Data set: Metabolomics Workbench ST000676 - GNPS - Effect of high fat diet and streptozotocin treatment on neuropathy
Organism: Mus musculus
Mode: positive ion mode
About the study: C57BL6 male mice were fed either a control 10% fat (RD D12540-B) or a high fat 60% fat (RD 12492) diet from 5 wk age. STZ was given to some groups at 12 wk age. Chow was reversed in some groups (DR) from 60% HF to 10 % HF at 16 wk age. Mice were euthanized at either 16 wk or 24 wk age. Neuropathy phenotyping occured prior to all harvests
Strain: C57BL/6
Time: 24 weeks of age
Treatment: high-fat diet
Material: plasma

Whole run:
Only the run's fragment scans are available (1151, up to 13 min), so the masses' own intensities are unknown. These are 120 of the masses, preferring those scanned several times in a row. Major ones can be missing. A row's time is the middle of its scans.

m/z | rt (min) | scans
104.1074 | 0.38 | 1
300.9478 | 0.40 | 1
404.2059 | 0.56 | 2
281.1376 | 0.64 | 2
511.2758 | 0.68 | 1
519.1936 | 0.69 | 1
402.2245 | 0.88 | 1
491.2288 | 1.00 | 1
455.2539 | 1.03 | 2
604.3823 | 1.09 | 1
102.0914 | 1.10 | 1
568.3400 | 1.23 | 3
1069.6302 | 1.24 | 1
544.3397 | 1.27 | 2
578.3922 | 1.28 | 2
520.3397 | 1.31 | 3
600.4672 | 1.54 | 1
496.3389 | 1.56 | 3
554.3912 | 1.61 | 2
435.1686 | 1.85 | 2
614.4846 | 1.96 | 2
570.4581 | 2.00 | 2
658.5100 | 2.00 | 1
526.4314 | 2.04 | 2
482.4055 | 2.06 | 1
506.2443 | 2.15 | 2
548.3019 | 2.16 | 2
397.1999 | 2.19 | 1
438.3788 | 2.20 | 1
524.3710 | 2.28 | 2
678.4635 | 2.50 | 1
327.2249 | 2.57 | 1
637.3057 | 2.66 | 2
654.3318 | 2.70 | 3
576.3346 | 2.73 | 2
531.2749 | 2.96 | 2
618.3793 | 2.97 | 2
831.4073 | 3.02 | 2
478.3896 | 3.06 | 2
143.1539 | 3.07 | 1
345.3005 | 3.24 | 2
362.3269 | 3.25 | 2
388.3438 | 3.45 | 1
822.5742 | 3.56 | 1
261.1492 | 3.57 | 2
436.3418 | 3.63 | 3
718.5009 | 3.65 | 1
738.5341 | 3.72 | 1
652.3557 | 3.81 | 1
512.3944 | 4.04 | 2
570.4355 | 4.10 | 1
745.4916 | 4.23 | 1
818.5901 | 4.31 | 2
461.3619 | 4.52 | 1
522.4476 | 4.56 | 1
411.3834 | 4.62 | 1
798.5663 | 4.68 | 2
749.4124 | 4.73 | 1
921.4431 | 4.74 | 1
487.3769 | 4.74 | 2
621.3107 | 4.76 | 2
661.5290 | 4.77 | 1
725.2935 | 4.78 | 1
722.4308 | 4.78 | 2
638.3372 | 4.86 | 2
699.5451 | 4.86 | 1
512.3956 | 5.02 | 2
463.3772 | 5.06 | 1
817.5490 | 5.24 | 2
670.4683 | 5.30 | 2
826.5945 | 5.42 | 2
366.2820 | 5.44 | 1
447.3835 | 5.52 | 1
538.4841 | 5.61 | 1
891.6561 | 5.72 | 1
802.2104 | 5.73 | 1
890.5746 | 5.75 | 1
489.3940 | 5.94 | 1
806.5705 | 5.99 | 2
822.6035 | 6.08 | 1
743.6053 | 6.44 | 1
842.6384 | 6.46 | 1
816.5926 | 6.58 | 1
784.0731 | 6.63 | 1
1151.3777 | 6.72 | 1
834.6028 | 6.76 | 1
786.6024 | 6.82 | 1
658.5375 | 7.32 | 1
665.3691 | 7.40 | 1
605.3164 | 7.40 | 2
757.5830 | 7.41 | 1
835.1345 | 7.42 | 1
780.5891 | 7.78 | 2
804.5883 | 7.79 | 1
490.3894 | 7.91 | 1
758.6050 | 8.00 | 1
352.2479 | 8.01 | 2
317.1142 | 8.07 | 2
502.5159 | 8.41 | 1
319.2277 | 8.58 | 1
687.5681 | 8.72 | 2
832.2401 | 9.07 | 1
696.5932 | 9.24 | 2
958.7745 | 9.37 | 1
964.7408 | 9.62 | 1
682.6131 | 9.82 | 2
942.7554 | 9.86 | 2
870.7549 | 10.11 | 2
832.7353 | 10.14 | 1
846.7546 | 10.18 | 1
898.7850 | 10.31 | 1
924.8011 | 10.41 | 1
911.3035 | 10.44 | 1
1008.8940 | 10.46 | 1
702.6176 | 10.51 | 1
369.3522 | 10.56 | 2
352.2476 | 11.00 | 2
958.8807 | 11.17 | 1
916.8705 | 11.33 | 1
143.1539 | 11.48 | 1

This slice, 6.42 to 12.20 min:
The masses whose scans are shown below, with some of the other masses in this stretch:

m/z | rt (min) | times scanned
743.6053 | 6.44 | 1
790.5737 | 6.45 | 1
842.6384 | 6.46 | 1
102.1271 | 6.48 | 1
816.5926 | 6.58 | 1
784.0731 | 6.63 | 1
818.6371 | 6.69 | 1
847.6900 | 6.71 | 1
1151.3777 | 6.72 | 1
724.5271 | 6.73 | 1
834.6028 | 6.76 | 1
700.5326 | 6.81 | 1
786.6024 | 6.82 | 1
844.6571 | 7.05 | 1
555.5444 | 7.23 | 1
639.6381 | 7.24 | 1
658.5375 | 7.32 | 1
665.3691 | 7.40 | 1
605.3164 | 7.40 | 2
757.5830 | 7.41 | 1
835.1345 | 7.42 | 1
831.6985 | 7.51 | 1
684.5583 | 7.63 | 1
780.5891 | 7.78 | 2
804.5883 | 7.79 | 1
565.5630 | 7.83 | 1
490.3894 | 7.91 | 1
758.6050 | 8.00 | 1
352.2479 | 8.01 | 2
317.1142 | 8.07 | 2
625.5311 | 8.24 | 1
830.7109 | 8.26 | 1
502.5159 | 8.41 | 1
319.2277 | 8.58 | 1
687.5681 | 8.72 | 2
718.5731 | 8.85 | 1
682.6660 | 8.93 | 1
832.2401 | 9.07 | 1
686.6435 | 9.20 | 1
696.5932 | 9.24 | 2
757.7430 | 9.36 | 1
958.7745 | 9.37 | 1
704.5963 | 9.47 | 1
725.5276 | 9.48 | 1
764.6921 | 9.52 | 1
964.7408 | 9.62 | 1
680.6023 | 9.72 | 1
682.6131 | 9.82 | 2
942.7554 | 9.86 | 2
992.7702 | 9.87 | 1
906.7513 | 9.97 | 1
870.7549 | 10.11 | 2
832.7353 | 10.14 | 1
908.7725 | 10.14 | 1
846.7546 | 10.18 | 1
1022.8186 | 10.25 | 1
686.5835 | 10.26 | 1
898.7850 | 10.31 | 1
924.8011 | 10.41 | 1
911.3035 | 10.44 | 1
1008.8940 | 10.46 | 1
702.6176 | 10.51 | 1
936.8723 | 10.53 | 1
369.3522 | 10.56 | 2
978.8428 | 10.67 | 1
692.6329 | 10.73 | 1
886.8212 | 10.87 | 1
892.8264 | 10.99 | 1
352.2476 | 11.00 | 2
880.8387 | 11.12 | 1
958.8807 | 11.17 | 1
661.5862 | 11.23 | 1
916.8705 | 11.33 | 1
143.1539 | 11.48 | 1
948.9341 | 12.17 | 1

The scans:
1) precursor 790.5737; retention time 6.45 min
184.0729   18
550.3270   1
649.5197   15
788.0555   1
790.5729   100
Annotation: Likely the lipid PC O-38:7 (C46H80NO7P, [M+H]+). Estimated probability 0.86.
Annotated peaks:
  790.5729 C46H81NO7P+ (precursor)
  550.3270 C30H49NO6P+
  184.0729 C5H15NO4P+

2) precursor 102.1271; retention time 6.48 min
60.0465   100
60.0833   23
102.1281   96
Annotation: Ion formula probably C6H16N+.

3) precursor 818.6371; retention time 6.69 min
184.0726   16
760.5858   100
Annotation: Ion formula probably C47H90NNaO6P+. This ion alone may not settle the call. Some main peaks are unassigned, so the spectrum may be mixed.

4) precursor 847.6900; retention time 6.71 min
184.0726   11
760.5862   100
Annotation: Likely the lipid PC 39:1 (C47H92NO8P, [M+NH4]+). This scan alone may not settle the call. Estimated probability 0.79.
Annotated peaks:
  760.5862 C42H83NO8P+ (loss of C5H13N)
  184.0726 C5H15NO4P+

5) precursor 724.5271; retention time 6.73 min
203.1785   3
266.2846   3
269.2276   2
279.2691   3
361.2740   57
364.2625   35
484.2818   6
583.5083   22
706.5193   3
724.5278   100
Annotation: Tentatively the lipid PE O-36:5 (C41H74NO7P, [M+H]+). Estimated probability 0.59.
Annotated peaks:
  724.5278 C41H75NO7P+ (precursor)
  706.5193 C41H73NO6P+ (loss of H2O)
  583.5083 C39H67O3+ (loss of C2H8NO4P)
  484.2818 C25H43NO6P+
  361.2740 C23H37O3+
  279.2691 C19H35O+
  269.2276 C20H29+
  266.2846 C18H36N+
  203.1785 C15H23+

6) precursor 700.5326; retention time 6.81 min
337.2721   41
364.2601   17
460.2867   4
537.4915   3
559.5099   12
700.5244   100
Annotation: Tentatively the lipid PE O-34:3 (C39H74NO7P, [M+H]+). Estimated probability 0.58.
Annotated peaks:
  700.5244 C39H75NO7P+ (precursor)
  559.5099 C37H67O3+ (loss of C2H8NO4P)
  364.2601 C18H39NO4P+
  337.2721 C21H37O3+

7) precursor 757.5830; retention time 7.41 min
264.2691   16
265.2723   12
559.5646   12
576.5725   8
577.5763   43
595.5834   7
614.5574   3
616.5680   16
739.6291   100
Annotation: Ion formula probably C42H82N2O7P+. This ion alone may not settle the call.

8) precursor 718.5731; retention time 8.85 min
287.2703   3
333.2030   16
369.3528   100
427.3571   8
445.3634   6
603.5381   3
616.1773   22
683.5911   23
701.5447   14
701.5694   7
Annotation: Ion C47H76NO4+, likely [M+NH4]+ of C47H72O4; structure open. Estimated probability 0.89. Class: Steroids and steroid derivatives. This scan alone may not settle the call.
Candidates for C47H72O4 [M+NH4]+, with the chance of each:
  CCCCC1CCC(c2ccc(OC(=O)CCC(=O)OC3CCC4(C)C(=CCC5C4CCC4(C)C(C(C)CCCC(C)C)CCC54)C3)cc2)CC1 (12%)
  CC(C)CCCC(C)C1CCC2C3CC=C4CC(OC(=O)CCCC=CCC5C=CC(=O)C5=CC=CCCCCCO)CCC4(C)C3CCC12C (in silico) (4%)
  other (84%)
Annotated peaks:
  701.5447 C47H73O4+ (loss of NH3)
  427.3571 C29H47O2+
  369.3528 C27H45+

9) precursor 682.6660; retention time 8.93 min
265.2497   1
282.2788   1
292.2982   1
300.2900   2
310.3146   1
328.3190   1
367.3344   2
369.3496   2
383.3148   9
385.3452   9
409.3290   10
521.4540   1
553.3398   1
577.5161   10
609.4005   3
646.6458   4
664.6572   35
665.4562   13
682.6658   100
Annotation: Tentatively the lipid Cer 43:0;O3 (C43H87NO4, [M+H]+).

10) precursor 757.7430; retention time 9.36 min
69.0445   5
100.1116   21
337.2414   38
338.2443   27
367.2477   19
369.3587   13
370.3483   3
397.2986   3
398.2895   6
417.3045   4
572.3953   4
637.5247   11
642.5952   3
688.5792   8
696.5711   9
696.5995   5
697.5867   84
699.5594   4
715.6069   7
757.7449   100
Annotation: Small ions: 100.1116 C6H14N+, 69.0445 C3H5N2+. Formula: undetermined. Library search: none.

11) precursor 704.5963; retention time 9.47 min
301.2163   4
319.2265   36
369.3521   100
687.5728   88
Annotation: Likely the lipid CE 20:5;O (C47H74O3, [M+NH4]+). Estimated probability 0.88.
Annotated peaks:
  687.5728 C47H75O3+ (loss of NH3)
  369.3521 C27H45+
  319.2265 C20H31O3+

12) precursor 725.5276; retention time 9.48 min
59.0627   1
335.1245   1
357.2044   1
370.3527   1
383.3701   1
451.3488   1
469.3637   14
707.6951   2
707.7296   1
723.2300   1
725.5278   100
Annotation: Appears at about the same time as scan 11, and together they fit one molecule, C47H74O3, as [M+NH4]+ there and [M+K]+ here. Likely the lipid CE 20:5;O (C47H74O3, [M+K]+). This ion alone may not settle the call. Estimated probability 0.81.
Annotated peaks:
  725.5278 C47H74KO3+ (precursor)
  469.3637 C31H49O3+

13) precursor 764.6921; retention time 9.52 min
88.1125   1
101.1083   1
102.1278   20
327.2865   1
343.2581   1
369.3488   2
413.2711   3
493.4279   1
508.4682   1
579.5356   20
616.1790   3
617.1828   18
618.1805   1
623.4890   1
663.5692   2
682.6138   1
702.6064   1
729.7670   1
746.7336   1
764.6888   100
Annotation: Small ions: 102.1278 C6H16N+, 88.1125 C5H14N+. Formula: undetermined. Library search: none.

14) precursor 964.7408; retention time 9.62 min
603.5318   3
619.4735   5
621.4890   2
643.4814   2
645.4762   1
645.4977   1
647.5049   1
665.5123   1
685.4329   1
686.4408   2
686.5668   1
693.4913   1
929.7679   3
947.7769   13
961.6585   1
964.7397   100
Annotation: Ion formula probably C61H99NNaO6+. This ion alone may not settle the call.

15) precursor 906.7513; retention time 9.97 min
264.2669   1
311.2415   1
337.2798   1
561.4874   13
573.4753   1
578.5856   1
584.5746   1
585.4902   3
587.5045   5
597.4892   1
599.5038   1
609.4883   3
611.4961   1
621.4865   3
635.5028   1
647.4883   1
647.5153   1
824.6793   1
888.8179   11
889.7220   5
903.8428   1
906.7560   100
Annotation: The ion is C58H100NO6+. Estimated probability 1.00. Class: Glycerolipids.
Annotated peaks:
  906.7560 C58H100NO6+ (precursor)
  889.7220 C58H97O6+ (loss of NH3)
  824.6793 C52H90NO6+ (loss of C6H10)
  635.5028 C42H67O4+
  621.4865 C41H65O4+
  609.4883 C40H65O4+
  599.5038 C39H67O4+
  597.4892 C39H65O4+
  587.5045 C38H67O4+
  584.5746 C40H74NO+
  578.5856 C38H76NO2+
  561.4874 C36H65O4+
  264.2669 C18H34N+

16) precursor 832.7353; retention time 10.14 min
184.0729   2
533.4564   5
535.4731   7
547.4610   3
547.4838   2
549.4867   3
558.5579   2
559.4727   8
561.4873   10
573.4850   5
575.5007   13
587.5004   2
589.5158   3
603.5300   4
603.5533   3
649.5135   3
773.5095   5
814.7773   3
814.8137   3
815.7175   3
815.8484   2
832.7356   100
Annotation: The ion is C52H98NO6+. Estimated probability 1.00. Class: Glycerolipids.
Annotated peaks:
  832.7356 C52H98NO6+ (precursor)
  603.5533 C36H75O6+
  603.5300 C39H71O4+
  589.5158 C38H69O4+
  587.5004 C38H67O4+
  575.5007 C37H67O4+
  573.4850 C37H65O4+
  561.4873 C36H65O4+
  559.4727 C36H63O4+
  558.5579 C38H72NO+
  549.4867 C35H65O4+
  547.4610 C34H61NO4+•
  535.4731 C34H63O4+
  533.4564 C34H61O4+

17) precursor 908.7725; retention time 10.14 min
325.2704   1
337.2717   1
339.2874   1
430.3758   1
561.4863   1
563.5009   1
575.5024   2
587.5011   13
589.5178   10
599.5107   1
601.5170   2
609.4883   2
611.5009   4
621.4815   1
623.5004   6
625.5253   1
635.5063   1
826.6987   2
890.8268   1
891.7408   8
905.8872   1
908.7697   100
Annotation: Level 3: TG 55:7 | C58H98O6 | [M+NH4]+. Only the total of carbons and double bonds is known.
Annotated peaks:
  908.7697 C58H102NO6+ (precursor)
  891.7408 C58H99O6+ (loss of NH3)
  826.6987 C53H94O6+•
  635.5063 C42H67O4+
  623.5004 C41H67O4+
  611.5009 C40H67O4+
  609.4883 C40H65O4+
  601.5170 C39H69O4+
  589.5178 C38H69O4+
  587.5011 C38H67O4+
  575.5024 C37H67O4+
  563.5009 C36H67O4+
  561.4863 C36H65O4+
  339.2874 C21H39O3+
  337.2717 C21H37O3+

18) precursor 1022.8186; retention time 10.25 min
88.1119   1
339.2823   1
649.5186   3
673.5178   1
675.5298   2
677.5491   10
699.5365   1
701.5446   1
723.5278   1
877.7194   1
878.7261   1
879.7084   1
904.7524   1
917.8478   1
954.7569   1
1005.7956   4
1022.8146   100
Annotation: Ion C67H108NO6+, likely [M+NH4]+ of C67H104O6; structure open. Estimated probability 0.94. Class: Glycerolipids.
Annotated peaks:
  1022.8146 C67H108NO6+ (precursor)
  1005.7956 C67H105O6+ (loss of NH3)
  954.7569 C62H100NO6+ (loss of C5H8)
  904.7524 C62H98NO3+ (loss of C5H10O3)
  878.7261 C56H96NO6+ (loss of C11H12)
  877.7194 C64H93O+
  701.5446 C47H73O4+
  699.5365 C47H71O4+
  677.5491 C45H73O4+
  675.5298 C45H71O4+
  673.5178 C45H69O4+
  649.5186 C43H69O4+

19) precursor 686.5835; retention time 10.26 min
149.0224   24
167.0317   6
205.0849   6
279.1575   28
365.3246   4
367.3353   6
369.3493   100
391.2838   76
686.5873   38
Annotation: Precursor ion composition C47H76NO2+; no structure assigned.
Annotated peaks:
  686.5873 C47H76NO2+ (precursor)
  391.2838 C27H37NO+•
  369.3493 C27H45+
  367.3353 C27H43+

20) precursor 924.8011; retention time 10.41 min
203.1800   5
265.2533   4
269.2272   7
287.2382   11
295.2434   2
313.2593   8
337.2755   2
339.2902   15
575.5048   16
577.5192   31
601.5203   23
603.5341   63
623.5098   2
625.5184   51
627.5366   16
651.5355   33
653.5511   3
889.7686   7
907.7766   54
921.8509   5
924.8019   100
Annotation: The ion is C59H106NO6+. Estimated probability 1.00. Class: Glycerolipids.
Annotated peaks:
  924.8019 C59H106NO6+ (precursor)
  907.7766 C59H103O6+ (loss of NH3)
  889.7686 C59H101O5+ (loss of H2O + NH3)
  653.5511 C43H73O4+
  651.5355 C43H71O4+
  627.5366 C41H71O4+
  625.5184 C41H69O4+
  603.5341 C39H71O4+
  601.5203 C39H69O4+
  577.5192 C37H69O4+
  339.2902 C21H39O3+
  287.2382 C20H31O+
  269.2272 C20H29+
  265.2533 C18H33O+
  203.1800 C15H23+

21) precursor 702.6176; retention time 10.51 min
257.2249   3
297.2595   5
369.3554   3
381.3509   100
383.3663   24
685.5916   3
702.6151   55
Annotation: The ion is C48H80NO2+. Estimated probability 0.99. Class: Steroids and steroid derivatives.
Annotated peaks:
  702.6151 C48H80NO2+ (precursor)
  383.3663 C28H47+
  381.3509 C28H45+

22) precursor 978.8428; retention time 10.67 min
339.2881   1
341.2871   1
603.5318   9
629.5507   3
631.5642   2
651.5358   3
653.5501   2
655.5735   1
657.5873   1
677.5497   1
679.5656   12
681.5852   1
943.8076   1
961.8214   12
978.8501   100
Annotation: [M+NH4]+ of TG 60:7, C63H108O6 (rule-based lipid annotation). Sum composition; the individual chains are not resolved.
Annotated peaks:
  978.8501 C63H112NO6+ (precursor)
  961.8214 C63H109O6+ (loss of NH3)
  943.8076 C63H107O5+ (loss of H2O + NH3)
  679.5656 C45H75O4+
  677.5497 C45H73O4+
  653.5501 C43H73O4+
  651.5358 C43H71O4+
  631.5642 C41H75O4+
  629.5507 C41H73O4+
  603.5318 C39H71O4+
  339.2881 C21H39O3+

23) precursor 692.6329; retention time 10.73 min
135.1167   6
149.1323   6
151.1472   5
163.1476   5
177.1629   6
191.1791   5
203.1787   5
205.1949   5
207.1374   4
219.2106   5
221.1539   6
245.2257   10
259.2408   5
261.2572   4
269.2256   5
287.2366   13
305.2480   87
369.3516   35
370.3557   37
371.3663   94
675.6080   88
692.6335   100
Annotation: Ion C47H82NO2+, likely [M+NH4]+ of C47H78O2; structure open. Estimated probability 0.99. Class: Steroids and steroid derivatives.
Candidates for C47H78O2 [M+NH4]+, with the chance of each:
  CCCCCC=CCC=CCC=CCC=CCCCC(=O)OC1CCC2(C)C(CCC3C2CCC2(C)C(C(C)CCCC(C)C)CCC32)C1 (44%)
  CCCCCC=CCC=CCC=CCC=CCCCC(=O)OC1CCCC2CCC3C4CCC(C(C)CCCC(C)C)C4(C)CCC3C21C (4%)
  CCCCCC=CCC=CCC=CCC=CCCCC(=O)OCC(C)CCCC(C)C1CCC2C3CCC4CCCCC4(C)C3CCC12C (4%)
  other (48%)
Annotated peaks:
  692.6335 C47H82NO2+ (precursor)
  675.6080 C47H79O2+ (loss of NH3)
  371.3663 C27H47+
  369.3516 C27H45+
  305.2480 C20H33O2+
  287.2366 C20H31O+
  269.2256 C20H29+
  261.2572 C19H33+
  259.2408 C19H31+
  245.2257 C18H29+
  221.1539 C14H21O2+
  219.2106 C16H27+
  207.1374 C13H19O2+
  205.1949 C15H25+
  203.1787 C15H23+
  191.1791 C14H23+
  177.1629 C13H21+
  163.1476 C12H19+
  151.1472 C11H19+
  149.1323 C11H17+
  135.1167 C10H15+

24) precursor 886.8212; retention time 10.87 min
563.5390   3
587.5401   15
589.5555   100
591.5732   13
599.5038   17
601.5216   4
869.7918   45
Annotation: Ion formula probably C57H108NO5+.
Annotated peaks:
  869.7918 C57H105O5+ (loss of NH3)
  591.5732 C39H75O3+
  589.5555 C39H73O3+
  587.5401 C39H71O3+

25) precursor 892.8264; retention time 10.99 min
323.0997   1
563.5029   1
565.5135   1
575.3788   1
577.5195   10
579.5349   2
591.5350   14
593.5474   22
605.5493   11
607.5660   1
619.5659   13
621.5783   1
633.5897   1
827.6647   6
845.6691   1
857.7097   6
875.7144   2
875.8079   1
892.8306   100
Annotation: Ion C56H110NO6+, likely [M+NH4]+ of C56H106O6; structure open. Estimated probability 0.98. Class: Glycerolipids.
Annotated peaks:
  892.8306 C56H110NO6+ (precursor)
  619.5659 C40H75O4+
  607.5660 C39H75O4+
  605.5493 C39H73O4+
  593.5474 C38H73O4+
  591.5350 C38H71O4+
  579.5349 C37H71O4+
  577.5195 C37H69O4+
  563.5029 C36H67O4+

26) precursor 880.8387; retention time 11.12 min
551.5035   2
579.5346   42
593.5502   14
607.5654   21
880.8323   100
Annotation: Ion C55H110NO6+, likely [M+NH4]+ of C55H106O6; structure open. Estimated probability 0.99. Class: Glycerolipids.
Annotated peaks:
  880.8323 C55H110NO6+ (precursor)
  607.5654 C39H75O4+
  593.5502 C38H73O4+
  579.5346 C37H71O4+
  551.5035 C35H67O4+

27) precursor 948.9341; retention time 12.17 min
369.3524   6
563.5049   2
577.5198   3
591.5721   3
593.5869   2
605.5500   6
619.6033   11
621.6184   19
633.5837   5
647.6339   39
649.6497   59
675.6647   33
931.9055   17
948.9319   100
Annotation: Ion formula probably C61H122NO5+.
Annotated peaks:
  948.9319 C61H122NO5+ (precursor)
  931.9055 C61H119O5+ (loss of NH3)
  675.6647 C45H87O3+
  649.6497 C43H85O3+
  647.6339 C43H83O3+
  621.6184 C41H81O3+
  619.6033 C41H79O3+
  591.5721 C39H75O3+
  369.3524 C27H45+

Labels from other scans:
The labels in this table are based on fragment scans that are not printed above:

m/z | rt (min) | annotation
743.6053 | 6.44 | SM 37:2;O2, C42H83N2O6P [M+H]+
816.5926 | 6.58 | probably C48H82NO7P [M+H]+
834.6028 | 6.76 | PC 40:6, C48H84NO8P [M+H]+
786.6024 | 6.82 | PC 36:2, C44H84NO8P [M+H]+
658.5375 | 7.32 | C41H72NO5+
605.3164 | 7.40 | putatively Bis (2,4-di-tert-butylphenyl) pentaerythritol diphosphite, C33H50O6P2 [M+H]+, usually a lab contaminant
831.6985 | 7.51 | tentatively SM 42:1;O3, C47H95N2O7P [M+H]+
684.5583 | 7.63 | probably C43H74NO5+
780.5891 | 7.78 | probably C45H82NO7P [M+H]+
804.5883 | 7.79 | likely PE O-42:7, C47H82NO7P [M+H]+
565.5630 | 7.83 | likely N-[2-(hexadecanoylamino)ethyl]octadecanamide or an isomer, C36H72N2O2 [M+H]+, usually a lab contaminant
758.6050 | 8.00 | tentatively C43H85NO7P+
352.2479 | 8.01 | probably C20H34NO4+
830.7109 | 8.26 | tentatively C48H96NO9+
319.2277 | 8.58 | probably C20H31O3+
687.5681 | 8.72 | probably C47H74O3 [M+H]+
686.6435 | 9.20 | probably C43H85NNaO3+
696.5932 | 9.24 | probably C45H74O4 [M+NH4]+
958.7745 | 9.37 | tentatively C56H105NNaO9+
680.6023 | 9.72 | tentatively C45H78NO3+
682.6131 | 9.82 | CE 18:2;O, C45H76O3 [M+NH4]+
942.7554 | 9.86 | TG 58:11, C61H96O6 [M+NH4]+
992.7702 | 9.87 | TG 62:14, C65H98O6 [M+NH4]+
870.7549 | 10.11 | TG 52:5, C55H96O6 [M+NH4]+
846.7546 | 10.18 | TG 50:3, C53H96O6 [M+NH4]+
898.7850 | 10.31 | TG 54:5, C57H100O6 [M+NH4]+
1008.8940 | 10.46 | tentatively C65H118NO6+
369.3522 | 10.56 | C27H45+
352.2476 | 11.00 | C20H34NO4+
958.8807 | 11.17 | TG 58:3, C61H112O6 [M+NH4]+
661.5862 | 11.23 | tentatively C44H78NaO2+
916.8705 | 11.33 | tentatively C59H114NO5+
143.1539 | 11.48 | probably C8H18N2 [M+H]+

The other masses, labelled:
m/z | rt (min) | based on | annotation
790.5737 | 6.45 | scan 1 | likely PC O-38:7, C46H80NO7P [M+H]+
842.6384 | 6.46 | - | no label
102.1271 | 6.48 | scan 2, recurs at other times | tentatively C6H16N+ (perhaps background, or a peak's tail)
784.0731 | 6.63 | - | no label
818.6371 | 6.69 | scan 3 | tentatively C47H90NNaO6P+ (the spectrum may be mixed)
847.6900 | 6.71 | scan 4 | likely PC 39:1, C47H92NO8P [M+NH4]+
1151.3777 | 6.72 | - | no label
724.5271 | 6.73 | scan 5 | tentatively PE O-36:5, C41H74NO7P [M+H]+
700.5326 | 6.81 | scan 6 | tentatively PE O-34:3, C39H74NO7P [M+H]+
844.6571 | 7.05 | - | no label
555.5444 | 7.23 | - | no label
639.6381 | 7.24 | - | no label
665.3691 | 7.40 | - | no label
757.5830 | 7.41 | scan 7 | tentatively C42H82N2O7P+
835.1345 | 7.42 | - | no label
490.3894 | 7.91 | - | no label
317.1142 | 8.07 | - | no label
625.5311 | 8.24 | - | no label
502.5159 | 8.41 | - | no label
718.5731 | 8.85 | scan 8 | probably C47H72O4 [M+NH4]+
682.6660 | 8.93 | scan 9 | tentatively Cer 43:0;O3, C43H87NO4 [M+H]+
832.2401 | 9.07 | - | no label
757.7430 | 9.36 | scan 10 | no label
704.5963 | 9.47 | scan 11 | likely CE 20:5;O, C47H74O3 [M+NH4]+
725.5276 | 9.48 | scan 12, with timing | probably [M+K]+ of the molecule that gives 704.5963 (likely CE 20:5;O)
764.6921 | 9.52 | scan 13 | no label
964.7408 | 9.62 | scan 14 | tentatively C61H99NNaO6+
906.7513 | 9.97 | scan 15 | C58H100NO6+
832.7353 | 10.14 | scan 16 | C52H98NO6+
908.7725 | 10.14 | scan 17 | TG 55:7, C58H98O6 [M+NH4]+
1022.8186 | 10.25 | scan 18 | probably C67H104O6 [M+NH4]+
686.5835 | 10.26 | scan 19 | C47H76NO2+
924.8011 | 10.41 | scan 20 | C59H106NO6+
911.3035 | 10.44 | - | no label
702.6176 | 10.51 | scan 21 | C48H80NO2+
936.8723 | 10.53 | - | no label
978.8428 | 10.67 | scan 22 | TG 60:7, C63H108O6 [M+NH4]+
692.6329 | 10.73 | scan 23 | probably C47H78O2 [M+NH4]+
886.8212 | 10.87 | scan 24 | tentatively C57H108NO5+
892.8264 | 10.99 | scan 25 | probably C56H106O6 [M+NH4]+
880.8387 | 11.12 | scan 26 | probably C55H106O6 [M+NH4]+
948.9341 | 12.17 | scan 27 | tentatively C61H122NO5+

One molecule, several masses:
- At 9.47 min, 2 masses probably come from one molecule, likely CE 20:5;O (C47H74O3): 704.5963 [M+NH4]+ and 725.5276 [M+K]+.